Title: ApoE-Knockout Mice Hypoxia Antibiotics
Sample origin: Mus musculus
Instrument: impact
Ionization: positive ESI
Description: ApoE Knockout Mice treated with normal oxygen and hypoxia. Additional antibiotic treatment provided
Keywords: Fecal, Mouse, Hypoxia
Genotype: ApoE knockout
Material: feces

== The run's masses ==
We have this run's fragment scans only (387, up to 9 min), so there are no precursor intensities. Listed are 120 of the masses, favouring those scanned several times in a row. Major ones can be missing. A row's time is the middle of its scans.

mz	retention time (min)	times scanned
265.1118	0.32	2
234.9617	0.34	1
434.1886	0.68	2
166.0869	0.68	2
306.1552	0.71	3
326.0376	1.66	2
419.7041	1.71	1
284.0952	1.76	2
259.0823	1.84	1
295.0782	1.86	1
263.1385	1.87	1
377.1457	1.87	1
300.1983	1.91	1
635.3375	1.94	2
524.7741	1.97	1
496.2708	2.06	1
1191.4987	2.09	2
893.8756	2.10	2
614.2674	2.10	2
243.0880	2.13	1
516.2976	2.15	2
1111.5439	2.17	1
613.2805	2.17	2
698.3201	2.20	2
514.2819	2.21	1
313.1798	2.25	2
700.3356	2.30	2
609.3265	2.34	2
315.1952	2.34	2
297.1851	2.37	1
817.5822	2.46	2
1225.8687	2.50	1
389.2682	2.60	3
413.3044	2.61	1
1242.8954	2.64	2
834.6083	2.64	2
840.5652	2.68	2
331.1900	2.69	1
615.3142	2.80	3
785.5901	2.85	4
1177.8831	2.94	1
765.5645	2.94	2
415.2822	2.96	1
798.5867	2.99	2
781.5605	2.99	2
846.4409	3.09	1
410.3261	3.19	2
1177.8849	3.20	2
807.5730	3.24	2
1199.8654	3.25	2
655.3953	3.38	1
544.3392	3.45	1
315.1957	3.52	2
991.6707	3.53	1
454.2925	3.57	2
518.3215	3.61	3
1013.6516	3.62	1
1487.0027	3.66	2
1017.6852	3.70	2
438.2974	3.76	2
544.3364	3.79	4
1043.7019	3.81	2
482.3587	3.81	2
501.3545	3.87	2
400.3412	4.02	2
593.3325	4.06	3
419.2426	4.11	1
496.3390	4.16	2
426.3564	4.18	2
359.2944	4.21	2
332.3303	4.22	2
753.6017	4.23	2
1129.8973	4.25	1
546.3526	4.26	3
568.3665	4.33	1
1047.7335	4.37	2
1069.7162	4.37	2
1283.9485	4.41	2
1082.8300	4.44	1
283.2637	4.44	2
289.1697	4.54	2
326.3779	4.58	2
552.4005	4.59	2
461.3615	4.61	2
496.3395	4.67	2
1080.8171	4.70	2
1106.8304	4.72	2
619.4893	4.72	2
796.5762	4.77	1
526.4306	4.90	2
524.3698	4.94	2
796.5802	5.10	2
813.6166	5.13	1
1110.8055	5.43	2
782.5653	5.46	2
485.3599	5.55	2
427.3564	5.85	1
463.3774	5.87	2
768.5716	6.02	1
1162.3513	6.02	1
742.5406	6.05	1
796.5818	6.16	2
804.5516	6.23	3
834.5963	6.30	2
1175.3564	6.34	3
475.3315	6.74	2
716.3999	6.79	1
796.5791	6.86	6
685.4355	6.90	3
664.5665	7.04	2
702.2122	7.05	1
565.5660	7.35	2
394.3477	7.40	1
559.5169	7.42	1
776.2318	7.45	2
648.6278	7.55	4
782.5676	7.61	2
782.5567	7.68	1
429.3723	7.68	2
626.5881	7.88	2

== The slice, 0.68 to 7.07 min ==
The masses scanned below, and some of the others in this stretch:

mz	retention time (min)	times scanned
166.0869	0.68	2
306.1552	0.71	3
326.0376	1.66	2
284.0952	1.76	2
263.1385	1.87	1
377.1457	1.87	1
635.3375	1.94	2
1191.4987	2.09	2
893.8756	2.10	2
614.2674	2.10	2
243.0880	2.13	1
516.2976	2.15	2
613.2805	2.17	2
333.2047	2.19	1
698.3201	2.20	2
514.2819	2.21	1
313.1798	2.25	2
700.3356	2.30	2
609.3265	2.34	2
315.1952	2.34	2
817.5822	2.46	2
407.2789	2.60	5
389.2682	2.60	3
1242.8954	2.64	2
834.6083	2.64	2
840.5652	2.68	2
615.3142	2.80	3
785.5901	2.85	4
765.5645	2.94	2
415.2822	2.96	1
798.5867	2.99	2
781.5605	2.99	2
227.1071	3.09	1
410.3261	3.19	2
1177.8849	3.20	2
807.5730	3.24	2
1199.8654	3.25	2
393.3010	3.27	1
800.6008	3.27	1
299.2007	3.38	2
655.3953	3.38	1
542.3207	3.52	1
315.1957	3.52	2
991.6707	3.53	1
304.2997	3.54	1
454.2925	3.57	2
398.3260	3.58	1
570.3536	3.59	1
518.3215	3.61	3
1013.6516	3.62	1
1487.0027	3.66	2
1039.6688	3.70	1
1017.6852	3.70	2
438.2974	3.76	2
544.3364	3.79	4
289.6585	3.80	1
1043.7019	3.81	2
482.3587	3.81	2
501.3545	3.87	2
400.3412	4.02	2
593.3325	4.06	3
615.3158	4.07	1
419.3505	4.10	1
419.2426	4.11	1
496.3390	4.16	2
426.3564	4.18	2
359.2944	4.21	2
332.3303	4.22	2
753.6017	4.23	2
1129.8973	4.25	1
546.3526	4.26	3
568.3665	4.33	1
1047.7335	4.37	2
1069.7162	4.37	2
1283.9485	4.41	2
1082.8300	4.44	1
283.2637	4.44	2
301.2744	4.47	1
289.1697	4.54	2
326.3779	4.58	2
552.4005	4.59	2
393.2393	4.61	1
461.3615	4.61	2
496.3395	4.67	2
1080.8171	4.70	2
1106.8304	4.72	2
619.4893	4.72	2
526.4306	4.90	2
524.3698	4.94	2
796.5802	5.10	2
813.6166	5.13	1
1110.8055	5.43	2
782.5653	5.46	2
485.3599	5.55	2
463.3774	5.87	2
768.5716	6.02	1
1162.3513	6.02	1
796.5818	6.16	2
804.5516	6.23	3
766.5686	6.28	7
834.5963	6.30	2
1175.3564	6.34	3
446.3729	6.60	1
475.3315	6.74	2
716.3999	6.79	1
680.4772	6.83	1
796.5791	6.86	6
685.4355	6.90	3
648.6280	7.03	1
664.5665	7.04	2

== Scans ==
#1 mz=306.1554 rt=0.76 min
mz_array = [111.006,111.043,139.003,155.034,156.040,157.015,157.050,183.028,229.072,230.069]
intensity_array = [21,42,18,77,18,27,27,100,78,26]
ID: Best ion formula, uncertain: C13H24NO7+. A better scan would help confirm this. Estimated probability 0.84.
Assigned peaks: 111.043 = C6H7O2+ | 155.034 = C7H7O4+ | 157.050 = C7H9O4+ | 229.072 = C10H13O6+

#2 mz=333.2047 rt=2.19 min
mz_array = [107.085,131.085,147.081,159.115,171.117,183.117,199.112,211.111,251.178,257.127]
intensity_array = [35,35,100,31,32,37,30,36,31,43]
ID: Likely formula C20H28O4 ([M+H]+, ion C20H29O4+). Estimated probability 0.96.
Assigned peaks: 107.085 = C8H11+ | 131.085 = C10H11+ | 147.081 = C10H11O+ | 171.117 = C13H15+ | 183.117 = C14H15+ | 199.112 = C14H15O+ | 251.178 = C19H23+

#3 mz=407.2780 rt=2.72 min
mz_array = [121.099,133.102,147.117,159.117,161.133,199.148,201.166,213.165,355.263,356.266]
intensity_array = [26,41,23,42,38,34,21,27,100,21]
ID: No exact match. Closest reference: 3a,4b,7a-trihydroxy-5b-cholanoic acid, CC(CCC(=O)O)C1CCC2C3C(O)CC4C(O)C(O)CCC4(C)C3CCC12C ([M+H-2H2O]+ 373.2737), shifted by +34.0055 (+H2O2). (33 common, 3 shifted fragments) That gives C24H39O5+. Reads as two hydroxyls across a double bond. The link is tentative.
Assigned peaks: 133.102 = C10H13+ | 147.117 = C11H15+ | 159.117 = C12H15+ | 161.133 = C12H17+ | 199.148 = C15H19+ | 213.165 = C16H21+

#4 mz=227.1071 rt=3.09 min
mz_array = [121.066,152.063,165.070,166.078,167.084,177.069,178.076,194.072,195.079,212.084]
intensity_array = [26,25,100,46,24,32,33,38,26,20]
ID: Likely formula C15H14O2 ([M+H]+, ion C15H15O2+). A better scan would help confirm this. Estimated probability 0.91.
Possible structures for C15H14O2 [M+H]+ (probability): Pinosylvin methyl ether, COc1cc(O)cc(C=Cc2ccccc2)c1 (27%) | 2-methoxy-5-[(E)-2-phenylethenyl]phenol, COc1ccc(C=Cc2ccccc2)cc1O (4%) | 5-methoxy-2-[(E)-2-phenylethenyl]phenol, COc1ccc(C=Cc2ccccc2)c(O)c1 (4%) | not listed (65%)
Assigned peaks: 152.063 = C12H8+• | 165.070 = C13H9+ loss of C2H6O2 | 166.078 = C13H10+• | 194.072 = C14H10O+• | 212.084 = C14H12O2+•

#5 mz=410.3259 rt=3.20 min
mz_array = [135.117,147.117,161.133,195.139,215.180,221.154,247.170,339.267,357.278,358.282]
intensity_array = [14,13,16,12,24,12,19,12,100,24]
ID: [M+NH4]+ of C24H40O4. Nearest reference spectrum Deoxycholic acid, CC(CCC(=O)O)C1CCC2C3CCC4CC(O)CCC4(C)C3CC(O)C12C; the fit is partial, so an isomer is as likely. Alternative with the same formula: ChenoDeoxyCholic acid (CC(CCC(=O)O)C1CCC2C3C(O)CC4CC(O)CCC4(C)C3CCC12C). Compound class: Steroids and steroid derivatives.
Assigned peaks: 135.117 = C10H15+ | 147.117 = C11H15+ | 161.133 = C12H17+ | 195.139 = C12H19O2+ | 215.180 = C16H23+ | 221.154 = C14H21O2+ | 339.267 = C24H35O+ | 357.278 = C24H37O2+ loss of 2 H2O + NH3

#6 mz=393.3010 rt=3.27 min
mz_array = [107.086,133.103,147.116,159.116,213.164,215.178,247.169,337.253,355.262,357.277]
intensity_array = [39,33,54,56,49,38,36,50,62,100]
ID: Elutes with scan 5, and together they fit one molecule, C24H40O4, as [M+NH4]+ there and [M+H]+ here. That would make the ion C24H41O4+.

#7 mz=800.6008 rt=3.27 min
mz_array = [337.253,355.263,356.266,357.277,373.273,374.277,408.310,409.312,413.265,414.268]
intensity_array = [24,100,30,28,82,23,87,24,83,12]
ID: Best ion formula, uncertain: C48H82NO8+. Estimated probability 0.62.
Assigned peaks: 337.253 = C24H33O+ | 355.263 = C24H35O2+ | 357.277 = C24H37O2+ | 373.273 = C24H37O3+ | 408.310 = C24H42NO4+

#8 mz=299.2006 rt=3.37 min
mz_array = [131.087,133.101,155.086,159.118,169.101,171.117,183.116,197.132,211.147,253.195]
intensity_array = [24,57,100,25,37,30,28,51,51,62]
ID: Likely formula C20H26O2 ([M+H]+, ion C20H27O2+). Estimated probability 0.82. Likely class: Prenol lipids.
Possible structures (probability): CC(C)c1ccc2c(c1)C(O)CC1C(C)(C(=O)O)CCCC21C as [M+H-H2O]+ (17%) | CC(C)c1ccc2c(c1)CC=C1C(C)(C(=O)O)CCCC12C as [M+H]+ (5%) | CC(C)c1ccc2c(c1)CC1OC(=O)C3(C)CCCC2(C)C13 as [M+H]+ (5%) | not listed (73%)
Assigned peaks: 133.101 = C10H13+ | 155.086 = C12H11+ | 159.118 = C12H15+ | 169.101 = C13H13+ | 171.117 = C13H15+ | 197.132 = C15H17+ | 253.195 = C19H25+ loss of CH2O2

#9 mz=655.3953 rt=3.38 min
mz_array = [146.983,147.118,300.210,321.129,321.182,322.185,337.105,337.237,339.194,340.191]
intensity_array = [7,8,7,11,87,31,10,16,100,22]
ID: Best ion formula, uncertain: C40H56NaO6+. Estimated probability 0.78.
Assigned peaks: 321.129 = C15H22NaO6+ | 321.182 = C20H26NaO2+ | 337.105 = C18H18NaO5+ | 337.237 = C20H33O4+ | 339.194 = C20H28NaO3+

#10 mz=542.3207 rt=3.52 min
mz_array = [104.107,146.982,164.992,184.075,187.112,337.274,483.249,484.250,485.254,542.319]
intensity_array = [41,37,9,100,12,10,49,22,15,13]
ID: Tentatively the lipid LPC 20:5 (C28H48NO7P, [M+H]+). A better scan would help confirm this. Estimated probability 0.61.
Assigned peaks: 104.107 = C5H14NO+ | 184.075 = C12H10NO+ | 187.112 = C13H15O+ | 337.274 = C21H37O3+ | 483.249 = C25H40O7P+ loss of C3H9N | 542.319 = C28H49NO7P+ precursor

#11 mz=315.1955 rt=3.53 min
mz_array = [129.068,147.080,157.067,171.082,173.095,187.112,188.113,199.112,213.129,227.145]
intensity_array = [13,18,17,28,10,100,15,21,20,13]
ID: [M+H]+ of C20H26O3; a weak lead is CC(C)c1ccc2c(c1)C(=O)CC1C(C)(C(=O)O)CCCC21C or something close to it. A better scan would help confirm this. Estimated probability 0.52.
Possible structures for C20H26O3 [M+H]+ (probability): CC(C)c1ccc2c(c1)C(=O)CC1C(C)(C(=O)O)CCCC21C (42%) | CCc1c(C)ccc2c1C(=O)CC1C(C)(C(=O)O)CCCC21C (4%) | CC(C)c1ccc2c(c1)C(=O)C(O)C1C(C)(C=O)CCCC21C (3%) | not listed (51%)
Assigned peaks: 147.080 = C10H11O+ | 173.095 = C12H13O+ | 187.112 = C13H15O+ | 199.112 = C14H15O+

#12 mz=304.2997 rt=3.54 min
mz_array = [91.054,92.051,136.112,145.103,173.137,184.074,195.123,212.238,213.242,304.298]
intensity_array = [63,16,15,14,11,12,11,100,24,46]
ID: [M]+ of C21H38N; a weak lead is Benzododecinium, CCCCCCCCCCCC[N+](C)(C)Cc1ccccc1 or something close to it. Estimated probability 0.58. Likely class: Benzene and substituted derivatives.
Assigned peaks: 91.054 = C7H7+ | 136.112 = C9H14N+ | 212.238 = C14H30N+ loss of C7H8 | 304.298 = C21H38N+ precursor

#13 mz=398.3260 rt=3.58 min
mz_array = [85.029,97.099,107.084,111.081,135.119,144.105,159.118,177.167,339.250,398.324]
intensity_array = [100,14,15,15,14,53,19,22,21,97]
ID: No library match. No confident formula. Fragments with one fitting formula: 159.118 C12H15+, 111.081 C7H11O+, 85.029 C4H5O2+.

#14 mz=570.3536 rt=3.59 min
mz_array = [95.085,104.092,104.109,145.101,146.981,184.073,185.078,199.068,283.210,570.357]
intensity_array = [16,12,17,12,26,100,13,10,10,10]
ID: Best ion formula, uncertain: C30H53NO7P+. Estimated probability 0.80. Likely class: Glycerophospholipids.
Assigned peaks: 95.085 = C7H11+ | 145.101 = C11H13+ | 184.073 = C5H15NO4P+ | 570.357 = C30H53NO7P+ precursor

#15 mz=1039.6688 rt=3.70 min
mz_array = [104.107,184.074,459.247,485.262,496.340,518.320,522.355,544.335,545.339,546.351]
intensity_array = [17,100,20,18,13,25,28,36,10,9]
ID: Probably LPC 18:2, C26H50NO7P, as [2M+H]+. Another ion of the same compound would help confirm this. Estimated probability 0.85.
Assigned peaks: 104.107 = C5H14NO+ | 184.074 = C5H15NO4P+

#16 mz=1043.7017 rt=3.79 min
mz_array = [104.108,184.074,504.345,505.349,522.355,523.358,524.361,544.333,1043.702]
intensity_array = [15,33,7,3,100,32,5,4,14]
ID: The ion is C52H105N2O14P2+. Much of the strong signal is not assigned to this ion.

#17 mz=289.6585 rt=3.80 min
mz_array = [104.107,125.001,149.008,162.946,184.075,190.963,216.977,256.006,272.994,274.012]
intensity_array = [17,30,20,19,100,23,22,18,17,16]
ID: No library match. No confident formula.

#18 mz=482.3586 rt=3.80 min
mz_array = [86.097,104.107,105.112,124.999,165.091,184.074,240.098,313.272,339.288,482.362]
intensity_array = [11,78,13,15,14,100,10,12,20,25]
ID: Probably LPC O-16:0, C24H52NO6P, as [M+H]+. Estimated probability 0.73.
Assigned peaks: 86.097 = C5H12N+ | 104.107 = C5H14NO+ | 124.999 = C2H6O4P+ | 165.091 = C10H13O2+ | 184.074 = C5H15NO4P+ | 339.288 = C21H39O3+ | 482.362 = C24H53NO6P+ precursor

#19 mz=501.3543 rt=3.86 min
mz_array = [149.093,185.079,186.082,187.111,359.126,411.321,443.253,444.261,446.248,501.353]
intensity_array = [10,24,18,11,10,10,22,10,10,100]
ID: Best ion formula, uncertain: C29H50NaO5+. Another ion of the same compound would help confirm this.

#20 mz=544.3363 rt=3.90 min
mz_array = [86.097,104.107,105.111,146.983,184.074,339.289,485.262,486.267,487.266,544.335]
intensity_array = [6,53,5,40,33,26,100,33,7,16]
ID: C26H52NO7P, [M+Na]+: LPC 18:1 or an isomer (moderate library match). Double-bond position and branching are not determined. Compound class: lysophosphatidylcholine.
Assigned peaks: 86.097 = C5H12N+ | 104.107 = C5H14NO+ | 146.983 = C2H5NaO4P+ | 339.289 = C21H39O3+ | 485.262 = C23H43NaO7P+ loss of C3H9N | 544.335 = C26H52NNaO7P+ precursor

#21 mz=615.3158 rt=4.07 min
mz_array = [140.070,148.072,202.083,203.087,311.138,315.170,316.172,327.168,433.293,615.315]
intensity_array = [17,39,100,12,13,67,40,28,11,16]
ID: Likely formula C33H44N4O6 ([M+Na]+, ion C33H44N4NaO6+). Estimated probability 0.84. Likely class: Tetrapyrroles and derivatives. A better scan would help confirm this.
Possible structures for C33H44N4O6 [M+Na]+ (probability): Urobilinogen, CCC1=C(C)C(Cc2[nH]c(Cc3[nH]c(CC4NC(=O)C(C)=C4CC)c(C)c3CCC(=O)O)c(CCC(=O)O)c2C)NC1=O (45%) | CCC1=C(C)C(Cc2[nH]c(Cc3[nH]c(CC4NC(=O)C(CC)=C4C)c(C)c3CCC(=O)O)c(CCC(=O)O)c2C)NC1=O (13%) | not listed (42%)
Assigned peaks: 140.070 = C7H10NO2+ | 148.072 = C4H10N3O3+ | 315.170 = C18H23N2O3+ | 316.172 = C13H27NNaO6+ | 615.315 = C33H44N4NaO6+ precursor

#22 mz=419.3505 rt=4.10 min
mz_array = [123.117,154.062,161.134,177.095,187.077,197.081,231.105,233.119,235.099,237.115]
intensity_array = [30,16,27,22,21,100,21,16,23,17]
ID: Best ion formula, uncertain: C27H47O3+. Much of the strong signal is not assigned to this ion.

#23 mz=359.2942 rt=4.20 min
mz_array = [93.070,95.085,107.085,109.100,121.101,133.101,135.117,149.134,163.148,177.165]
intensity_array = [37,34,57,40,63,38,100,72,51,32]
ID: [M+H-H2O]+ of C24H40O3; best candidate, uncertain: Lithocholic acid, CC(CCC(=O)O)C1CCC2C3CCC4CC(O)CCC4(C)C3CCC12C. Estimated probability 0.59. Likely class: Steroids and steroid derivatives.
Possible structures for C24H40O3 [M+H-H2O]+ (probability): Lithocholic acid, CC(CCC(=O)O)C1CCC2C3CCC4CC(O)CCC4(C)C3CCC12C (59%) | CC(CCC(=O)O)C1CCC2C3CCC4CCCC(O)C4(C)C3CCC12C (4%) | 7alpha-Hydroxy-5beta-cholan-24-oic Acid, CC(CCC(=O)O)C1CCC2C3C(O)CC4CCCCC4(C)C3CCC12C (3%) | not listed (34%)
Assigned peaks: 93.070 = C7H9+ | 95.085 = C7H11+ | 107.085 = C8H11+ | 109.100 = C8H13+ | 121.101 = C9H13+ | 133.101 = C10H13+ | 135.117 = C10H15+ | 163.148 = C12H19+

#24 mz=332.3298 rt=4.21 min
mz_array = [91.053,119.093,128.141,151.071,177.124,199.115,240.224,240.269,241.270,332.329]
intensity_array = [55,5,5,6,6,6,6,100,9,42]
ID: The ion is C23H42N+. Estimated probability 0.96. Likely class: Benzene and substituted derivatives. A better scan would help confirm this.
Assigned peaks: 91.053 = C7H7+ | 240.269 = C16H34N+ loss of C7H8 | 332.329 = C23H42N+ precursor

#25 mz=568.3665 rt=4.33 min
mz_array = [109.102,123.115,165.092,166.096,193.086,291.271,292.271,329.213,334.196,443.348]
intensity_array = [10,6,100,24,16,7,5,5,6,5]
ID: The ion is C31H54NO6S+. Estimated probability 0.91.
Assigned peaks: 109.102 = C8H13+ | 165.092 = C10H13O2+ | 193.086 = C11H13O3+ | 329.213 = C18H33O3S+

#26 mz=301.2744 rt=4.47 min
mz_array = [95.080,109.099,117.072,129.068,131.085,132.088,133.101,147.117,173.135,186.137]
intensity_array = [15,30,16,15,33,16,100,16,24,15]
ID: Best ion formula, uncertain: C18H37O3+. A better scan would help confirm this. Much of the strong signal is not assigned to this ion.

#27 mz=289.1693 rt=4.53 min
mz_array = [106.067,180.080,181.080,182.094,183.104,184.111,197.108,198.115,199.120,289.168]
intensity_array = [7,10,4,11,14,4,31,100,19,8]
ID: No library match. Tentative formulas, best first: C20H21N2+, score 0.84. The first would be C20H20N2 as [M+H]+. Assuming C20H21N2+: assigned ions: 197.108 C13H13N2+, 180.080 C13H10N+.

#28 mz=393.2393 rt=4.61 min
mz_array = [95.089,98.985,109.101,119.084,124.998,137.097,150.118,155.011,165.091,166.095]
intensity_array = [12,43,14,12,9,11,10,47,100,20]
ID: Best ion formula, uncertain: C19H38O6P+. A better scan would help confirm this. Estimated probability 0.84.
Assigned peaks: 98.985 = H4O4P+ | 109.101 = C8H13+ | 155.011 = C3H8O5P+ | 165.091 = C10H13O2+

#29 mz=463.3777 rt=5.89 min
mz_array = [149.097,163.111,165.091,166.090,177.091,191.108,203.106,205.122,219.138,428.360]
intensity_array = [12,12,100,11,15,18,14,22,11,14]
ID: Likely formula C29H50O4 ([M+H]+, ion C29H51O4+). Estimated probability 0.90. Likely class: Prenol lipids. A better scan would help confirm this.
Possible structures for C29H50O4 [M+H]+ (probability): Cc1c(C)c2c(c(C)c1O)CCC(C)(CCCC(C)CCCC(C)(O)CCCC(C)(C)O)O2 (8%) | Cc1c(C)c2c(c(C)c1O)CCC(C)(CCCC(C)CC(O)CC(C)CCCC(C)(C)O)O2 (7%) | Cc1c(C)c2c(c(C)c1O)CC(OO)C(C)(CCCC(C)CCCC(C)CCCC(C)C)O2 (6%) | Cc1c(C)c2c(c(C)c1O)CC(O)C(C)(CCCC(C)CCCC(C)CCCC(C)CO)O2 (in silico) (3%) | not listed (76%)
Assigned peaks: 163.111 = C11H15O+ | 165.091 = C10H13O2+ | 177.091 = C11H13O2+ | 203.106 = C13H15O2+ | 205.122 = C13H17O2+ | 219.138 = C14H19O2+

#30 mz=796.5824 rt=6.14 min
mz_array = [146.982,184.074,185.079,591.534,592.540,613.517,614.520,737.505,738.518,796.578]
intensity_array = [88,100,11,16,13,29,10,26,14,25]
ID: Best ion formula, uncertain: C45H83NO8P+.
Assigned peaks: 184.074 = C5H15NO4P+ | 591.534 = C38H71O4+ | 613.517 = C40H69O4+ | 738.518 = C42H75O8P+• | 796.578 = C45H83NO8P+ precursor

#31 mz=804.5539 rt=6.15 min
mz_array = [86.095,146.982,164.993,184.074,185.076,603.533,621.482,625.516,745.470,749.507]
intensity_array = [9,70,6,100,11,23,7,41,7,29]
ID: Best ion formula, uncertain: C46H79NO8P+. A better scan would help confirm this.

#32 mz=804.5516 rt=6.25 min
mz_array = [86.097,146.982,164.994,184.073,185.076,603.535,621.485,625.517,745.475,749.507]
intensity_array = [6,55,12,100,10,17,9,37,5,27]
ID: Best ion formula, uncertain: C46H79NO8P+. A better scan would help confirm this.

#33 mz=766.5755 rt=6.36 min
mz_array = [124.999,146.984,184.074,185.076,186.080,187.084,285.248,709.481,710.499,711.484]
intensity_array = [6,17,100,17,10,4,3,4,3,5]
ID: The ion is C44H81NO7P+. Estimated probability 0.92. Likely class: Glycerophospholipids. A better scan would help confirm this.
Assigned peaks: 124.999 = C2H6O4P+ | 146.984 = C4H4O4P+ | 184.074 = C5H15NO4P+

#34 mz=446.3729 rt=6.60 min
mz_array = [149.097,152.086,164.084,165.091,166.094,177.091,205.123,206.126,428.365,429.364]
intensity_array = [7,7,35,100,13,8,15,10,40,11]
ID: Best ion formula, uncertain: C29H49O3+. What was isolated is the M+1 isotope of that ion. Estimated probability 0.66.

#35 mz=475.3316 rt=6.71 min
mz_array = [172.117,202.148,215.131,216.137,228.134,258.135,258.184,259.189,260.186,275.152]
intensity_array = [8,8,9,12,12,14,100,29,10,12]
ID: Best ion formula, uncertain: C31H43N2O2+. A better scan would help confirm this. Estimated probability 0.74.
Assigned peaks: 258.135 = C15H18N2O2+• | 258.184 = C17H24NO+

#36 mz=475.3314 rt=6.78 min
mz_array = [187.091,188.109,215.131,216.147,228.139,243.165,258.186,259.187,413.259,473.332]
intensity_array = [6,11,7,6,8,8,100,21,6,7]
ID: Best ion formula, uncertain: C31H43N2O2+. A better scan would help confirm this. Estimated probability 0.73.
Assigned peaks: 228.139 = C15H18NO+ | 258.186 = C17H24NO+ | 413.259 = C28H33N2O+

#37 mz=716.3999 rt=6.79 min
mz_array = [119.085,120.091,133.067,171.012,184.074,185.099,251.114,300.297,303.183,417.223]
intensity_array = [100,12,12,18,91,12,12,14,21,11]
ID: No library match. No confident formula. Fragments with one fitting formula: 119.085 C9H11+.

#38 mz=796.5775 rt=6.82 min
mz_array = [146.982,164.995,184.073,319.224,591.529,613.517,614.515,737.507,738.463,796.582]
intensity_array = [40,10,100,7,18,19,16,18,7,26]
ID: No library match. No confident formula. Precursor loses C3H9N to 737.507.

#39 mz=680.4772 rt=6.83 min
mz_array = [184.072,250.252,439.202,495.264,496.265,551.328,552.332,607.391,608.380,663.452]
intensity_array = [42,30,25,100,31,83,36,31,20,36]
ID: Best ion formula, uncertain: C42H67NO4P+. Estimated probability 0.84. Likely class: Organic phosphoric acids and derivatives. A better scan would help confirm this.
Assigned peaks: 250.252 = C17H32N+ | 439.202 = C26H32O4P+ | 495.264 = C30H40O4P+ | 551.328 = C34H48O4P+ | 607.391 = C38H56O4P+ loss of C4H11N | 663.452 = C42H64O4P+ loss of NH3

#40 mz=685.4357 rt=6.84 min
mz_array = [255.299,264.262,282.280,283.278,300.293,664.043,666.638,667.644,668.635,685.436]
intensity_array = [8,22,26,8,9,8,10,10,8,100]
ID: Best ion formula, uncertain: C42H63NaO4P+. Another ion of the same compound would help confirm this.

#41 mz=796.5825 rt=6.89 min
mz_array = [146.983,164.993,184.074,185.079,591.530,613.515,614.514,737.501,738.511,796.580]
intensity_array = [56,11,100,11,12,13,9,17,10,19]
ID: Best ion formula, uncertain: C45H83NO8P+.
Assigned peaks: 146.983 = C4H4O4P+ | 184.074 = C5H15NO4P+ | 614.514 = C39H68NO4+ | 796.580 = C45H83NO8P+ precursor

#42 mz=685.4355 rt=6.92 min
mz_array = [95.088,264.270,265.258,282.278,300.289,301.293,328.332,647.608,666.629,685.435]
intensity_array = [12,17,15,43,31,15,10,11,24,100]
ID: Best ion formula, uncertain: C42H63NaO4P+. Another ion of the same compound would help confirm this. Much of the strong signal is not assigned to this ion.

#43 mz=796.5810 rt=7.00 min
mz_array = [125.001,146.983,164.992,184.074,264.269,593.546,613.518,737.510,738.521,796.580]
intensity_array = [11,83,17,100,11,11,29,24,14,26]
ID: Best ion formula, uncertain: C45H83NO8P+.
Assigned peaks: 184.074 = C5H15NO4P+ | 264.269 = C18H34N+ | 613.518 = C40H69O4+ | 737.510 = C42H74O8P+ loss of C3H9N | 738.521 = C42H75O8P+• | 796.580 = C45H83NO8P+ precursor

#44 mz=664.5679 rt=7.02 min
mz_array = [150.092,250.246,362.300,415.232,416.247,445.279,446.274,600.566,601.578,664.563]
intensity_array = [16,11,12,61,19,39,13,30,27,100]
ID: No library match. No confident formula. Fragments with one fitting formula: 150.092 C9H12NO+.

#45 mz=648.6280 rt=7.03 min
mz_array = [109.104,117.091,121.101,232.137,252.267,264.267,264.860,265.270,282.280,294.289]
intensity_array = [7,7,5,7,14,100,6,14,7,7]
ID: Fragments are those of a ceramide. Mass fits Cer 18:1;O2/24:1, C42H81NO3, as [M+H]+. Double-bond positions are not determined.
Assigned peaks: 117.091 = C6H13O2+ | 121.101 = C9H13+ | 282.280 = C18H36NO+

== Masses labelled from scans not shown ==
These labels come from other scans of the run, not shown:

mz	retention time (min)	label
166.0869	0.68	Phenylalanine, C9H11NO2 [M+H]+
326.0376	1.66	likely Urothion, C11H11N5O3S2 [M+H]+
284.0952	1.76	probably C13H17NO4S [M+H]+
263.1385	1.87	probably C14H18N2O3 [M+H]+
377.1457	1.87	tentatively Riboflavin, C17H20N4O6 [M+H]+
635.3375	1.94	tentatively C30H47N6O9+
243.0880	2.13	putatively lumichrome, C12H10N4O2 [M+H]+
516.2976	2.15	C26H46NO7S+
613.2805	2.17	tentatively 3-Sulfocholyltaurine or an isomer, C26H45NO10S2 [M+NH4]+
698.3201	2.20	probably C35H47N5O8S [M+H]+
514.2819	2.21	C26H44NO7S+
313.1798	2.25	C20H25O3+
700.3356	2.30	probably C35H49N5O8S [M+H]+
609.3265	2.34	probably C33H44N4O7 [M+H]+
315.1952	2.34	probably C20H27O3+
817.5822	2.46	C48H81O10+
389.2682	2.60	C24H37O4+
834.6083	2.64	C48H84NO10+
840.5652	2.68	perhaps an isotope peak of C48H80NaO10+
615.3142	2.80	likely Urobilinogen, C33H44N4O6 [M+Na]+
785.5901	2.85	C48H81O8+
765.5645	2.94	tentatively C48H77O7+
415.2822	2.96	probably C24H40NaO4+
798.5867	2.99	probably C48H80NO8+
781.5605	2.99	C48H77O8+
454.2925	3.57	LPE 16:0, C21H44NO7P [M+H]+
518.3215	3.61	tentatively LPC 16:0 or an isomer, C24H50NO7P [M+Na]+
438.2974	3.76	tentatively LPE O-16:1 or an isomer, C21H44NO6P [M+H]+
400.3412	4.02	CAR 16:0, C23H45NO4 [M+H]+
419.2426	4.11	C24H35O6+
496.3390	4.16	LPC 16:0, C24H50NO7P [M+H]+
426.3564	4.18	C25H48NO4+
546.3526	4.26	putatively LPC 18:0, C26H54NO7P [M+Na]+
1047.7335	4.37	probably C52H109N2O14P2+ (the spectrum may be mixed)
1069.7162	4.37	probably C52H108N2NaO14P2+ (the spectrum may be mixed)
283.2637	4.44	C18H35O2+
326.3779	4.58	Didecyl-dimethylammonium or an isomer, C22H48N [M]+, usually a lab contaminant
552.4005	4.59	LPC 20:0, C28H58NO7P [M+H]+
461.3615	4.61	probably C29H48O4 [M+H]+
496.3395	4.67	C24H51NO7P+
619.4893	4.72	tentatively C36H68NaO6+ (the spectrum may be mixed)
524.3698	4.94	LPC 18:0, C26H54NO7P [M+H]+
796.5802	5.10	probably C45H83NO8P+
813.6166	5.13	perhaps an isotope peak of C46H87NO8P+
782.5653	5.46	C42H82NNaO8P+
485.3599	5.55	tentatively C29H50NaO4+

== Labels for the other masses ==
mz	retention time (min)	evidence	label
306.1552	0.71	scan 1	tentatively C13H24NO7+
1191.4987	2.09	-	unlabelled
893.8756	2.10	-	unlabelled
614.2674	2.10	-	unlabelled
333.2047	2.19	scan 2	probably C20H28O4 [M+H]+
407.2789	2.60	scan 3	C24H39O5+
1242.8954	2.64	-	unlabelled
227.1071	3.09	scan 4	probably C15H14O2 [M+H]+
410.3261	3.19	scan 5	tentatively Deoxycholic acid or an isomer, C24H40O4 [M+NH4]+
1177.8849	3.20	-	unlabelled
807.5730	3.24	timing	probably [2M+Na]+ of the molecule that gives 410.3261 (tentatively Deoxycholic acid or an isomer)
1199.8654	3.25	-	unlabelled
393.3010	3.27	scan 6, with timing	probably [M+H]+ of the molecule that gives 410.3261 (tentatively Deoxycholic acid or an isomer)
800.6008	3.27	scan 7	tentatively C48H82NO8+
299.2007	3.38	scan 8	probably C20H26O2 [M+H]+
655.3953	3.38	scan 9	tentatively C40H56NaO6+
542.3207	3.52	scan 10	tentatively LPC 20:5, C28H48NO7P [M+H]+
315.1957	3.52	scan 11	tentatively CC(C)c1ccc2c(c1)C(=O)CC1C(C)(C(=O)O)CCCC21C or an isomer, C20H26O3 [M+H]+
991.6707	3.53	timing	probably [2M+H]+ of the molecule that gives 518.3215 (tentatively LPC 16:0 or an isomer)
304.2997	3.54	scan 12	tentatively Benzododecinium or an isomer, C21H38N [M]+, usually a lab contaminant
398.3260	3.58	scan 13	unlabelled
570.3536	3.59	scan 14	tentatively C30H53NO7P+
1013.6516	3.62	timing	probably [2M+Na]+ of the molecule that gives 518.3215 (tentatively LPC 16:0 or an isomer)
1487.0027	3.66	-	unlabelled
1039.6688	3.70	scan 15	likely LPC 18:2, C26H50NO7P [2M+H]+
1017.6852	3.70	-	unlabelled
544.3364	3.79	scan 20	tentatively LPC 18:1 or an isomer, C26H52NO7P [M+Na]+
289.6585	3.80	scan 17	unlabelled
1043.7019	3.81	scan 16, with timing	probably [2M+H]+ of the molecule that gives 544.3364 (tentatively LPC 18:1 or an isomer)
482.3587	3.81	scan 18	likely LPC O-16:0, C24H52NO6P [M+H]+
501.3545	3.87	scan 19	tentatively C29H50NaO5+
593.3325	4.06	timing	probably [M+H]+ of the molecule that gives 615.3158 (C33H44N4O6)
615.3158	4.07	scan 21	probably C33H44N4O6 [M+Na]+
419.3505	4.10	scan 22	tentatively C27H47O3+ (the spectrum may be mixed)
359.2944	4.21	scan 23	tentatively Lithocholic acid, C24H40O3 [M+H-H2O]+
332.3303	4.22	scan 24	probably C23H42N+
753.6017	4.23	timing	probably [2M+H]+ of the molecule that gives 359.2944 (tentatively Lithocholic acid)
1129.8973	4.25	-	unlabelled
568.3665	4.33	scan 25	C31H54NO6S+
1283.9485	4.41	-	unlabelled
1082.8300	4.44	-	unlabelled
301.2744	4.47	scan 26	tentatively C18H37O3+ (the spectrum may be mixed)
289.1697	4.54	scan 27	unlabelled
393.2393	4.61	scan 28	tentatively C19H38O6P+
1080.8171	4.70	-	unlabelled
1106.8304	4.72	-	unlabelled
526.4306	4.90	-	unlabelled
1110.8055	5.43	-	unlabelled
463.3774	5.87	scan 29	probably C29H50O4 [M+H]+
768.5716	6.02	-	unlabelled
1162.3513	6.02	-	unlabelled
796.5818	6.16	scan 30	tentatively C45H83NO8P+
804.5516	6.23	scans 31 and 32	tentatively C46H79NO8P+
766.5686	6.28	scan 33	probably C44H81NO7P+
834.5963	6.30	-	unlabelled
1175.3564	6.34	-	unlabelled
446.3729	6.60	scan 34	perhaps an isotope peak of C29H49O3+
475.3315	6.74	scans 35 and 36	tentatively C31H43N2O2+
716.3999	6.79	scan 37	unlabelled
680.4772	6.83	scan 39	tentatively C42H67NO4P+
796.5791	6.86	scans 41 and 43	tentatively C45H83NO8P+
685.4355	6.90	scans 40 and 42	tentatively C42H63NaO4P+
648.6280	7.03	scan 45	Cer 18:1;O2/24:1, C42H81NO3 [M+H]+
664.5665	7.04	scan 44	unlabelled

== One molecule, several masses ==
- At 3.19 min, 3 masses probably come from one molecule, tentatively Deoxycholic acid or an isomer (C24H40O4): 410.3261 [M+NH4]+, 393.3010 [M+H]+ and 807.5730 [2M+Na]+.
- At 3.61 min, 3 masses probably come from one molecule, tentatively LPC 16:0 or an isomer (C24H50NO7P): 518.3215 [M+Na]+, 991.6707 [2M+H]+ and 1013.6516 [2M+Na]+.
- At 3.79 min, 2 masses probably come from one molecule, tentatively LPC 18:1 or an isomer (C26H52NO7P): 544.3364 [M+Na]+ and 1043.7019 [2M+H]+.
- At 4.07 min, 2 masses probably come from one molecule, C33H44N4O6: 615.3158 [M+Na]+ and 593.3325 [M+H]+.
- At 4.21 min, 2 masses probably come from one molecule, tentatively Lithocholic acid (C24H40O3): 359.2944 [M+H-H2O]+ and 753.6017 [2M+H]+.